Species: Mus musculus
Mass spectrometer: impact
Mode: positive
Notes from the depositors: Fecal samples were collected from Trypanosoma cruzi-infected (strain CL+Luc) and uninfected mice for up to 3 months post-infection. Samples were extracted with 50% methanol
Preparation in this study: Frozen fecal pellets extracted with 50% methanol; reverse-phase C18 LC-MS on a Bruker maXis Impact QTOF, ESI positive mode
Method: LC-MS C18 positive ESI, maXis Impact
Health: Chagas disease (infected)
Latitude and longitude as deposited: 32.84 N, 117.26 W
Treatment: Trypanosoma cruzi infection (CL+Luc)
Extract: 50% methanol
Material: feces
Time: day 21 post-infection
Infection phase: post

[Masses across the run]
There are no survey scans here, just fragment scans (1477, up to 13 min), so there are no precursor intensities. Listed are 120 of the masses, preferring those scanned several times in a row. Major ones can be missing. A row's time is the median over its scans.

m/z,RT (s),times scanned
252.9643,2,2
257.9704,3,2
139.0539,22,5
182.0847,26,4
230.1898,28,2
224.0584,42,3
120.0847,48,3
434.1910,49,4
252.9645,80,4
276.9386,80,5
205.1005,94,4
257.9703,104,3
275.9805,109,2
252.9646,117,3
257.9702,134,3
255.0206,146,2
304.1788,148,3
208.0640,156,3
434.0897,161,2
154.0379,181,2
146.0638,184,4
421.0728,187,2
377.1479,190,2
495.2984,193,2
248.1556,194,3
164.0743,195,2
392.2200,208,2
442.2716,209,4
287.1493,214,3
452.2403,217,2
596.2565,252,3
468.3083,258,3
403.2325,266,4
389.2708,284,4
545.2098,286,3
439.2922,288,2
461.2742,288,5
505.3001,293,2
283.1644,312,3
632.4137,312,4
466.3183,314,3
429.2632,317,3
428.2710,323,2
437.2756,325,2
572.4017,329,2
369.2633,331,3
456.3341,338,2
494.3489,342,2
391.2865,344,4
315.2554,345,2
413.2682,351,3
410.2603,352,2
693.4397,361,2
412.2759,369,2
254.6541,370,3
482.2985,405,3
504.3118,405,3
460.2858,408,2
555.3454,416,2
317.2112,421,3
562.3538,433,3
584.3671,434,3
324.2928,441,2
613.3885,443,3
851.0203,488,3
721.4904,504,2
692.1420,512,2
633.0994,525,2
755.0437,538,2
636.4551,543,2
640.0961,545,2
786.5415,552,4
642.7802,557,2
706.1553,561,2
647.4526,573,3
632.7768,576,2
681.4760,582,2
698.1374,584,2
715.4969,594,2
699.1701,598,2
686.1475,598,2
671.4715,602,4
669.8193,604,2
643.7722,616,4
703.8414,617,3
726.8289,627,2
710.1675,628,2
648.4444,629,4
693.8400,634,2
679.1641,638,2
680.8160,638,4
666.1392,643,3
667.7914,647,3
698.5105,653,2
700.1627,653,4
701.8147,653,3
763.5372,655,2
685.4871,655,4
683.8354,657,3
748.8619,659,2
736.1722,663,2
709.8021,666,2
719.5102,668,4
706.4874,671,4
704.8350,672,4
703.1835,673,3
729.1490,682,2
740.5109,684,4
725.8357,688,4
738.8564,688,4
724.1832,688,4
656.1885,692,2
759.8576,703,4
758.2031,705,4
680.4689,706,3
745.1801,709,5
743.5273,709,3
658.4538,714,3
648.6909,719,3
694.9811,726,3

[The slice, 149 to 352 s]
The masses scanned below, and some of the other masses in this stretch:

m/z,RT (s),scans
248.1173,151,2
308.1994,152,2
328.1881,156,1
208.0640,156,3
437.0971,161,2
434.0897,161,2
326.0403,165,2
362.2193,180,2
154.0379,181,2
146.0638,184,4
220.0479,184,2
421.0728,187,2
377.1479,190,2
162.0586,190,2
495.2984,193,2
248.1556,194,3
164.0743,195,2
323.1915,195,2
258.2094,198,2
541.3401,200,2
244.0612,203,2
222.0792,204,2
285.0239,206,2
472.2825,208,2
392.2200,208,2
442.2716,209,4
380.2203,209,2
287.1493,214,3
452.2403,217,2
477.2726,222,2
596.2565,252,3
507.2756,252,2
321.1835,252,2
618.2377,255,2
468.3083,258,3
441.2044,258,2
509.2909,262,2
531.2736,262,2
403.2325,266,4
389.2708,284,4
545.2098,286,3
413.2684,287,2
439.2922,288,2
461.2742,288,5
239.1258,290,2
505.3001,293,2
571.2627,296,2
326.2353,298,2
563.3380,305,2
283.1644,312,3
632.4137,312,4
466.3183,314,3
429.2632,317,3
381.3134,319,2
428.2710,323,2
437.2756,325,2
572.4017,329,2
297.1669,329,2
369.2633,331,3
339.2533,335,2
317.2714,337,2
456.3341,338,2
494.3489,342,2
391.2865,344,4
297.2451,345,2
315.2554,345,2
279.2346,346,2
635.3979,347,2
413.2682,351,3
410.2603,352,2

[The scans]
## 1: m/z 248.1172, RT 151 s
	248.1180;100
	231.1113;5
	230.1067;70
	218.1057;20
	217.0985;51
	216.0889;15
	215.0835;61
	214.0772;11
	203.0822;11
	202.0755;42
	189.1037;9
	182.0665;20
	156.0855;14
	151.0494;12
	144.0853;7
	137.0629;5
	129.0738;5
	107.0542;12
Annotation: Mass differences fit H2O to 230.1067, CH2O to 218.1057, C2H6O to 202.0755. Formula candidates: C10H19ClN3O2+ 0.08.

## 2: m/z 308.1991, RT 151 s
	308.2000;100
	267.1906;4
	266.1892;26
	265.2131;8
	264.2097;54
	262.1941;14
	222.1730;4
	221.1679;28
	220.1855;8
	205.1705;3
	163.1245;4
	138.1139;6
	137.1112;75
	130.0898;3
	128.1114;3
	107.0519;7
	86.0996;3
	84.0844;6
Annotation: Ion formula probably C16H26N3O3+. This scan alone may not settle the call.

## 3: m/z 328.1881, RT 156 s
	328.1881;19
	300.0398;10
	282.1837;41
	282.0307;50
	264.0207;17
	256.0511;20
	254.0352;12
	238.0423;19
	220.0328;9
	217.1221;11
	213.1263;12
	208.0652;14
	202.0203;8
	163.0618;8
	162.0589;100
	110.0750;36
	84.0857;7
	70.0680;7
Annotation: Composition C15H26N3O5+; not identified further. This scan alone may not settle the call. Some main peaks are unassigned, so the spectrum may be mixed.

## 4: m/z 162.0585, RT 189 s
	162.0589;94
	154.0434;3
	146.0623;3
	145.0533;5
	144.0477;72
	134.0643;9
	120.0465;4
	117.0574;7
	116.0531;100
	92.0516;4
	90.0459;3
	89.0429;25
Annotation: Ion formula probably C6H12NO2S+. This scan alone may not settle the call.
Peaks: m/z 162.0589 C6H12NO2S+ (precursor); m/z 144.0477 C6H10NOS+ (H2O lost); m/z 134.0643 C5H12NOS+ (CO lost); m/z 116.0531 C5H10NS+ (CH2O2 lost); m/z 89.0429 C4H9S+ (C2H3NO2 lost)

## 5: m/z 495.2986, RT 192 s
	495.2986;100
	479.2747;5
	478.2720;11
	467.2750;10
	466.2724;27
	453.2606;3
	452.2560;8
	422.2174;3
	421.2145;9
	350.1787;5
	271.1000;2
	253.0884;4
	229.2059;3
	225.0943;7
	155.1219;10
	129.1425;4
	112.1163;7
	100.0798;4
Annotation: Ion C28H39N4O4+, likely [M+H]+ of C28H38N4O4; structure open. Likely class: Macrolactams. This scan alone may not settle the call.
Chance of each structure for C28H38N4O4 [M+H]+: O=C1CC2NCCCNCCCCN(CCCN1)C(=O)CCc1ccc(O)c(c1)Oc1ccc2cc1 (in silico): 12%; something else: 88%
Peaks: m/z 495.2986 C28H39N4O4+ (precursor); m/z 478.2720 C28H36N3O4+ (NH3 lost); m/z 466.2724 C27H36N3O4+ (CH3N lost); m/z 452.2560 C26H34N3O4+ (C2H5N lost); m/z 421.2145 C25H29N2O4+ (C3H10N2 lost); m/z 350.1787 C22H24NO3+ (C6H15N3O lost); m/z 271.1000 C17H11N4+; m/z 253.0884 C16H13O3+

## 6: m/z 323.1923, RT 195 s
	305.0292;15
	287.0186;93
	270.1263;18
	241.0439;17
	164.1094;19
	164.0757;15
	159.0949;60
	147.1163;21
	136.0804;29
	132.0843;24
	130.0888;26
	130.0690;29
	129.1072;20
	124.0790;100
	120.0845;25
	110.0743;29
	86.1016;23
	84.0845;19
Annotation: No confident match or formula.

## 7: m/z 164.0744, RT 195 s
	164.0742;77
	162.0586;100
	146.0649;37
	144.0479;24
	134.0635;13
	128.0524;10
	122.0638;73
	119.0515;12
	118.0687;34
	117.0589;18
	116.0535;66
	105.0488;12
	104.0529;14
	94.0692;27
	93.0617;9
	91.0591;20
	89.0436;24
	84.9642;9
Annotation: Ion formula probably C6H14NO2S+. This scan alone may not settle the call.
Peaks: m/z 164.0742 C6H14NO2S+ (precursor); m/z 146.0649 C6H12NOS+ (H2O lost); m/z 134.0635 C5H12NOS+ (CH2O lost); m/z 122.0638 C4H12NOS+ (C2H2O lost); m/z 118.0687 C5H12NS+ (CH2O2 lost); m/z 116.0535 C5H10NS+ (CH4O2 lost); m/z 104.0529 C4H10NS+ (C2H4O2 lost); m/z 91.0591 C4H11S+ (C2H3NO2 lost)

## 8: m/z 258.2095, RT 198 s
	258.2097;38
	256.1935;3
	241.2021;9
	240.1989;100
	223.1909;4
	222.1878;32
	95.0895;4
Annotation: Ion formula probably C14H28NO3+. This scan alone may not settle the call.

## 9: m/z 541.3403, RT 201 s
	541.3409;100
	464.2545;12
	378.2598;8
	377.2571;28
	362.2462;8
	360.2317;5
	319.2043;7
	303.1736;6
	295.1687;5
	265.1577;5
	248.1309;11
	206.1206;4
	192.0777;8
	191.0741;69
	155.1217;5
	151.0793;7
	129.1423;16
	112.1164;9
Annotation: Ion C30H45N4O5+, likely [M+H]+ of C30H44N4O5; structure open.
Peaks: m/z 541.3409 C30H45N4O5+ (precursor); m/z 464.2545 C27H34N3O4+; m/z 377.2571 C20H33N4O3+ (C10H12O2 lost); m/z 362.2462 C20H32N3O3+ (C10H13NO2 lost); m/z 319.2043 C18H27N2O3+; m/z 303.1736 C17H23N2O3+; m/z 265.1577 C14H21N2O3+; m/z 248.1309 C14H18NO3+; m/z 191.0741 C14H9N+•

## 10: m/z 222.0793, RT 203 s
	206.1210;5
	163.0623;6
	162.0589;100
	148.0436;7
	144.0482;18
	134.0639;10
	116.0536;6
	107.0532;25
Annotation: Ion C8H16NO4S+, likely [M+H]+ of C8H15NO4S; structure open.
Peaks: m/z 162.0589 C6H12NO2S+ (C2H4O2 lost); m/z 148.0436 C5H10NO2S+ (C3H6O2 lost); m/z 144.0482 C6H10NOS+ (C2H6O3 lost); m/z 134.0639 C5H12NOS+ (C3H4O3 lost); m/z 116.0536 C5H10NS+ (C3H6O4 lost); m/z 107.0532 C4H11OS+ (C4H5NO3 lost)

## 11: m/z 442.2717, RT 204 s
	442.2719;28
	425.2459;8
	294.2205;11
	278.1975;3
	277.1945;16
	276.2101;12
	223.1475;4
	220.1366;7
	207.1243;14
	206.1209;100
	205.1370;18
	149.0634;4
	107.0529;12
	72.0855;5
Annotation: Ion formula probably C25H36N3O4+. This scan alone may not settle the call. Some main peaks are unassigned, so the spectrum may be mixed.

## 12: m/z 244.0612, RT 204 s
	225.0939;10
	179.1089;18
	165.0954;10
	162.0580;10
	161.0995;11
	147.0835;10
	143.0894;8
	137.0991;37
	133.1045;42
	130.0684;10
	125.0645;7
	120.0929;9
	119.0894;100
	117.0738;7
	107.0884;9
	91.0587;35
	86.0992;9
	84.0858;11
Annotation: Elutes with scan 10, and together they fit one molecule, C8H15NO4S, as [M+H]+ there and [M+Na]+ here. That would make the ion C8H15NNaO4S+.

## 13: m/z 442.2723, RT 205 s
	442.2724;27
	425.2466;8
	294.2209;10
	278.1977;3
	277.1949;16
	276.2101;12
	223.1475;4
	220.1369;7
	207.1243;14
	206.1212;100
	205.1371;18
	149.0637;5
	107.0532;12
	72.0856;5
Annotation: Ion formula probably C25H36N3O4+. This scan alone may not settle the call. Some main peaks are unassigned, so the spectrum may be mixed.

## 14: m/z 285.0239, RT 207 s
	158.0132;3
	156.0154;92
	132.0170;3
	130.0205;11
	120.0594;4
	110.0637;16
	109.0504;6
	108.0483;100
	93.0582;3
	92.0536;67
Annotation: [M+H]+ of C10H9ClN4O2S, probably Sulfachloropyridazine, Nc1ccc(S(=O)(=O)Nc2ccc(Cl)nn2)cc1.

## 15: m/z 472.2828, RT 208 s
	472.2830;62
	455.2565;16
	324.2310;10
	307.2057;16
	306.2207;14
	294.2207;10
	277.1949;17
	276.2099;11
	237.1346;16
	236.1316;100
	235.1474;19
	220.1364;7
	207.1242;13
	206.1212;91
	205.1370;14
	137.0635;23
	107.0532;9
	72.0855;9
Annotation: Ion C26H38N3O5+, likely [M+H]+ of C26H37N3O5; structure open.

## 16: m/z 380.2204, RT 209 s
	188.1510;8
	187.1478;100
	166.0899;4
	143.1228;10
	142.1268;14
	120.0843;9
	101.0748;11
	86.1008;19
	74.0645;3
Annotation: Composition C19H30N3O5+; not identified further. This scan alone may not settle the call.

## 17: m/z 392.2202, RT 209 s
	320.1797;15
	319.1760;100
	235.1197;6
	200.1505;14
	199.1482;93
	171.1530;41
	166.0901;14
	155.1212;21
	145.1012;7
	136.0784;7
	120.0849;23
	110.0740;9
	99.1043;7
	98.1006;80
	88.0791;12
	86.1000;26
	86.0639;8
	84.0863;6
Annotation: No confident match or formula.

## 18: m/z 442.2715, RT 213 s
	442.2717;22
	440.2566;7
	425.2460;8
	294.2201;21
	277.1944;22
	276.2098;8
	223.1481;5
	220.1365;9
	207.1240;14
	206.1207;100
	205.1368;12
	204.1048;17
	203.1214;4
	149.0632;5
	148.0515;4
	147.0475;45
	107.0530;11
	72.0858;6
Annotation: Ion formula probably C25H36N3O4+. This scan alone may not settle the call. Some main peaks are unassigned, so the spectrum may be mixed.

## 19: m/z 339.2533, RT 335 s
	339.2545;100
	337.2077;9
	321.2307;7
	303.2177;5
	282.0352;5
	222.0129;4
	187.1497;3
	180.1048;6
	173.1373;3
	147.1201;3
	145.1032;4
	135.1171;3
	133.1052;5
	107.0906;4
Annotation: Composition C18H36NaO4+; not identified further. This ion alone may not settle the call.

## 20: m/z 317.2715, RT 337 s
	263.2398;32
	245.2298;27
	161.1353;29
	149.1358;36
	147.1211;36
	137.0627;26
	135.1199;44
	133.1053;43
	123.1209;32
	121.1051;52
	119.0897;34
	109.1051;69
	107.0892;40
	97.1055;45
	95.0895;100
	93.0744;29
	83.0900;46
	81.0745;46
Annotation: Ion C18H37O4+, likely [M+H]+ of C18H36O4; structure open. Some main peaks are unassigned, so the spectrum may be mixed.

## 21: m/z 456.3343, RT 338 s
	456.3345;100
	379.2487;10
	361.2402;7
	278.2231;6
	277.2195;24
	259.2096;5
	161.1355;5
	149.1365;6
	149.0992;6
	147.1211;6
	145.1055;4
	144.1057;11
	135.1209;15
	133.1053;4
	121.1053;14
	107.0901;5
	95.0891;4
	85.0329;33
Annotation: Ion formula probably C25H46NO6+. This scan alone may not settle the call.

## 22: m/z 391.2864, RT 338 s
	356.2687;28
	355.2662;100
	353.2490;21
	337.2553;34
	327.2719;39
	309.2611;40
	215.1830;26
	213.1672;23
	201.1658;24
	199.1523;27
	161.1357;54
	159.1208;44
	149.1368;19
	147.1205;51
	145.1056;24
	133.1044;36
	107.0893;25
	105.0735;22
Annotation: Composition C24H39O4+; not identified further. This scan alone may not settle the call. Some main peaks are unassigned, so the spectrum may be mixed.

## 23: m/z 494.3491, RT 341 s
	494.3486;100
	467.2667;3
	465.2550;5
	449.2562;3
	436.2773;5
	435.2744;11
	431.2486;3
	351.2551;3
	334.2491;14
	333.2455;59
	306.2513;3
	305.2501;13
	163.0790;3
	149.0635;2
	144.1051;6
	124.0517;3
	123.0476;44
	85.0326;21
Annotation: Ion formula probably C28H48NO6+. This scan alone may not settle the call.

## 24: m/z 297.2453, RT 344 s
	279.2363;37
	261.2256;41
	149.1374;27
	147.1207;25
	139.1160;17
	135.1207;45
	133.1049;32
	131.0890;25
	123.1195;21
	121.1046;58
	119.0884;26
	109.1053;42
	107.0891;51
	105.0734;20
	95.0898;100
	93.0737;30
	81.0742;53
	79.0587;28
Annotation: Composition C18H33O3+; not identified further. This scan alone may not settle the call. Some main peaks are unassigned, so the spectrum may be mixed.

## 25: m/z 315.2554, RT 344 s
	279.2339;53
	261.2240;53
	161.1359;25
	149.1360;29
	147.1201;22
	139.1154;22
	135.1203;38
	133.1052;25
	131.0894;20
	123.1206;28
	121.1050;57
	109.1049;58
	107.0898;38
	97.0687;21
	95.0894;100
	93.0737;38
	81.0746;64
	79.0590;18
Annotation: Ion C18H35O4+, likely [M+H]+ of C18H34O4; structure open. Some main peaks are unassigned, so the spectrum may be mixed.

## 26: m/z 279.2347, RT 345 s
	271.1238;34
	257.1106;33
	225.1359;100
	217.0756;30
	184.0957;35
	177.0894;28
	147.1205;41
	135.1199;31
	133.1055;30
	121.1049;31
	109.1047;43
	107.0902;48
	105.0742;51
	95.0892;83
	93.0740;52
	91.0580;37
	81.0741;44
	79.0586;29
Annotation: Appears at about the same time as scan 25, and together they fit one molecule, C18H34O4, as [M+H]+ there and [M+H-2H2O]+ here. The ion is then C18H31O2+.

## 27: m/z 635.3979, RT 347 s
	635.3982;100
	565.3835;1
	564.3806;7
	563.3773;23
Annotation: Ion formula probably C30H60NaO12+. This ion alone may not settle the call.
Peaks: m/z 635.3982 C30H60NaO12+ (precursor); m/z 563.3773 C27H56NaO10+ (C3H4O2 lost)

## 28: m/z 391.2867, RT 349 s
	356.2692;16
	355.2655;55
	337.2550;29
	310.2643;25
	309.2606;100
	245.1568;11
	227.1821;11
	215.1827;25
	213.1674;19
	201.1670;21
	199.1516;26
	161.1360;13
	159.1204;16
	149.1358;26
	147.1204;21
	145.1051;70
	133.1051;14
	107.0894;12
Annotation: Composition C24H39O4+; not identified further. This scan alone may not settle the call. Some main peaks are unassigned, so the spectrum may be mixed.

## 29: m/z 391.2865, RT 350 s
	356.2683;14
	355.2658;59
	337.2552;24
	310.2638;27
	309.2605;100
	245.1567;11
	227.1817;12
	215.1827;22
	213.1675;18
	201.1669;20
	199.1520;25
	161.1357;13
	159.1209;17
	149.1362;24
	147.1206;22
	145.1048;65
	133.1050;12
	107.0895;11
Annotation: Composition C24H39O4+; not identified further. This scan alone may not settle the call. Some main peaks are unassigned, so the spectrum may be mixed.

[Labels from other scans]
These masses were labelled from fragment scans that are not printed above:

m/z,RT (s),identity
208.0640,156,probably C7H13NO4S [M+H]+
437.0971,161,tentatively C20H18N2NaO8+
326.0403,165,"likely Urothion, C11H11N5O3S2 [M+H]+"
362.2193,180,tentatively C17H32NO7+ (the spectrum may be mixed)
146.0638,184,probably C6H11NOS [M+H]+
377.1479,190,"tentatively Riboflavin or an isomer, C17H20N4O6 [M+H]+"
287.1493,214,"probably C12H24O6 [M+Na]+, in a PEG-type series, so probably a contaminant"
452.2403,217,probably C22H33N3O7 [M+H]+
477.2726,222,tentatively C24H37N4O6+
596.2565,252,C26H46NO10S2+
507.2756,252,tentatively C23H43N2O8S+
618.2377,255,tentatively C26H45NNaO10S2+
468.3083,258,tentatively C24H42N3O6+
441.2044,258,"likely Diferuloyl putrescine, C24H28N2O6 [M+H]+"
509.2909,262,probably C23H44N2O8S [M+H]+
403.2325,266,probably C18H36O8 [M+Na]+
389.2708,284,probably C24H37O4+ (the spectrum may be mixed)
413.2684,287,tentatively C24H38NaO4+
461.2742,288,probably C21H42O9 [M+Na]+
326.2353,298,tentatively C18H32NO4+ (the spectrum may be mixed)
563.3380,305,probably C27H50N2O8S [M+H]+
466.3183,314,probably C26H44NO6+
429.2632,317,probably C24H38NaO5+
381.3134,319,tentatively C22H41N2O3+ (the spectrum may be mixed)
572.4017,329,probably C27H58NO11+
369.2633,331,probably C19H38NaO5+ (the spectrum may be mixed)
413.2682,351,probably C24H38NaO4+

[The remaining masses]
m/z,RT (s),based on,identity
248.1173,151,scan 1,unknown
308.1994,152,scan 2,tentatively C16H26N3O3+
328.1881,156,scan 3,probably C15H26N3O5+ (the spectrum may be mixed)
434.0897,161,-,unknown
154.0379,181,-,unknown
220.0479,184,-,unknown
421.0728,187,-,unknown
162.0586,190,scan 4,tentatively C6H12NO2S+
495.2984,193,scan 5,probably C28H38N4O4 [M+H]+
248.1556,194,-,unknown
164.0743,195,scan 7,tentatively C6H14NO2S+
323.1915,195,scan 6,unknown
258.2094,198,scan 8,tentatively C14H28NO3+
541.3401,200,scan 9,probably C30H44N4O5 [M+H]+
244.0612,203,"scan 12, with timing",probably [M+Na]+ of the molecule that gives 222.0792 (C8H15NO4S)
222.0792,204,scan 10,probably C8H15NO4S [M+H]+
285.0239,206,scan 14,"likely Sulfachloropyridazine, C10H9ClN4O2S [M+H]+, often an added standard"
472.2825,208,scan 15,probably C26H37N3O5 [M+H]+
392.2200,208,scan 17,unknown
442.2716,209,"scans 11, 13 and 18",tentatively C25H36N3O4+ (the spectrum may be mixed)
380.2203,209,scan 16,probably C19H30N3O5+
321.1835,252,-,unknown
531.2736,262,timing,probably [M+Na]+ of the molecule that gives 509.2909 (C23H44N2O8S)
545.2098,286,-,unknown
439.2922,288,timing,probably [M+H]+ of the molecule that gives 461.2742 (C21H42O9)
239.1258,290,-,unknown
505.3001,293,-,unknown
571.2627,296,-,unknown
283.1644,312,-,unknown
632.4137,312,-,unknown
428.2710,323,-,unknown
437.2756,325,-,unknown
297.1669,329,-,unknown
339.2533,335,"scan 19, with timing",probably [M+Na]+ of the molecule that gives 317.2714 (C18H36O4)
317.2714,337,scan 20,probably C18H36O4 [M+H]+ (the spectrum may be mixed)
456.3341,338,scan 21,tentatively C25H46NO6+
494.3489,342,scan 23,tentatively C28H48NO6+
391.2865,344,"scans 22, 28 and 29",probably C24H39O4+ (the spectrum may be mixed)
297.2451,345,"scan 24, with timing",probably [M+H-H2O]+ of the molecule that gives 315.2554 (C18H34O4)
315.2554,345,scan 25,probably C18H34O4 [M+H]+ (the spectrum may be mixed)
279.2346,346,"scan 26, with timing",probably [M+H-2H2O]+ of the molecule that gives 315.2554 (C18H34O4)
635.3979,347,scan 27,tentatively C30H60NaO12+
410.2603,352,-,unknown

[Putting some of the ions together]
- At 204 s, 2 masses probably come from one molecule, C8H15NO4S: 222.0792 [M+H]+ and 244.0612 [M+Na]+.
- At 262 s, 2 masses probably come from one molecule, C23H44N2O8S: 509.2909 [M+H]+ and 531.2736 [M+Na]+.
- At 288 s, 2 masses probably come from one molecule, C21H42O9: 461.2742 [M+Na]+ and 439.2922 [M+H]+.
- At 337 s, 2 masses probably come from one molecule, C18H36O4: 317.2714 [M+H]+ and 339.2533 [M+Na]+.
- At 345 s, 3 masses probably come from one molecule, C18H34O4: 315.2554 [M+H]+, 297.2451 [M+H-H2O]+ and 279.2346 [M+H-2H2O]+.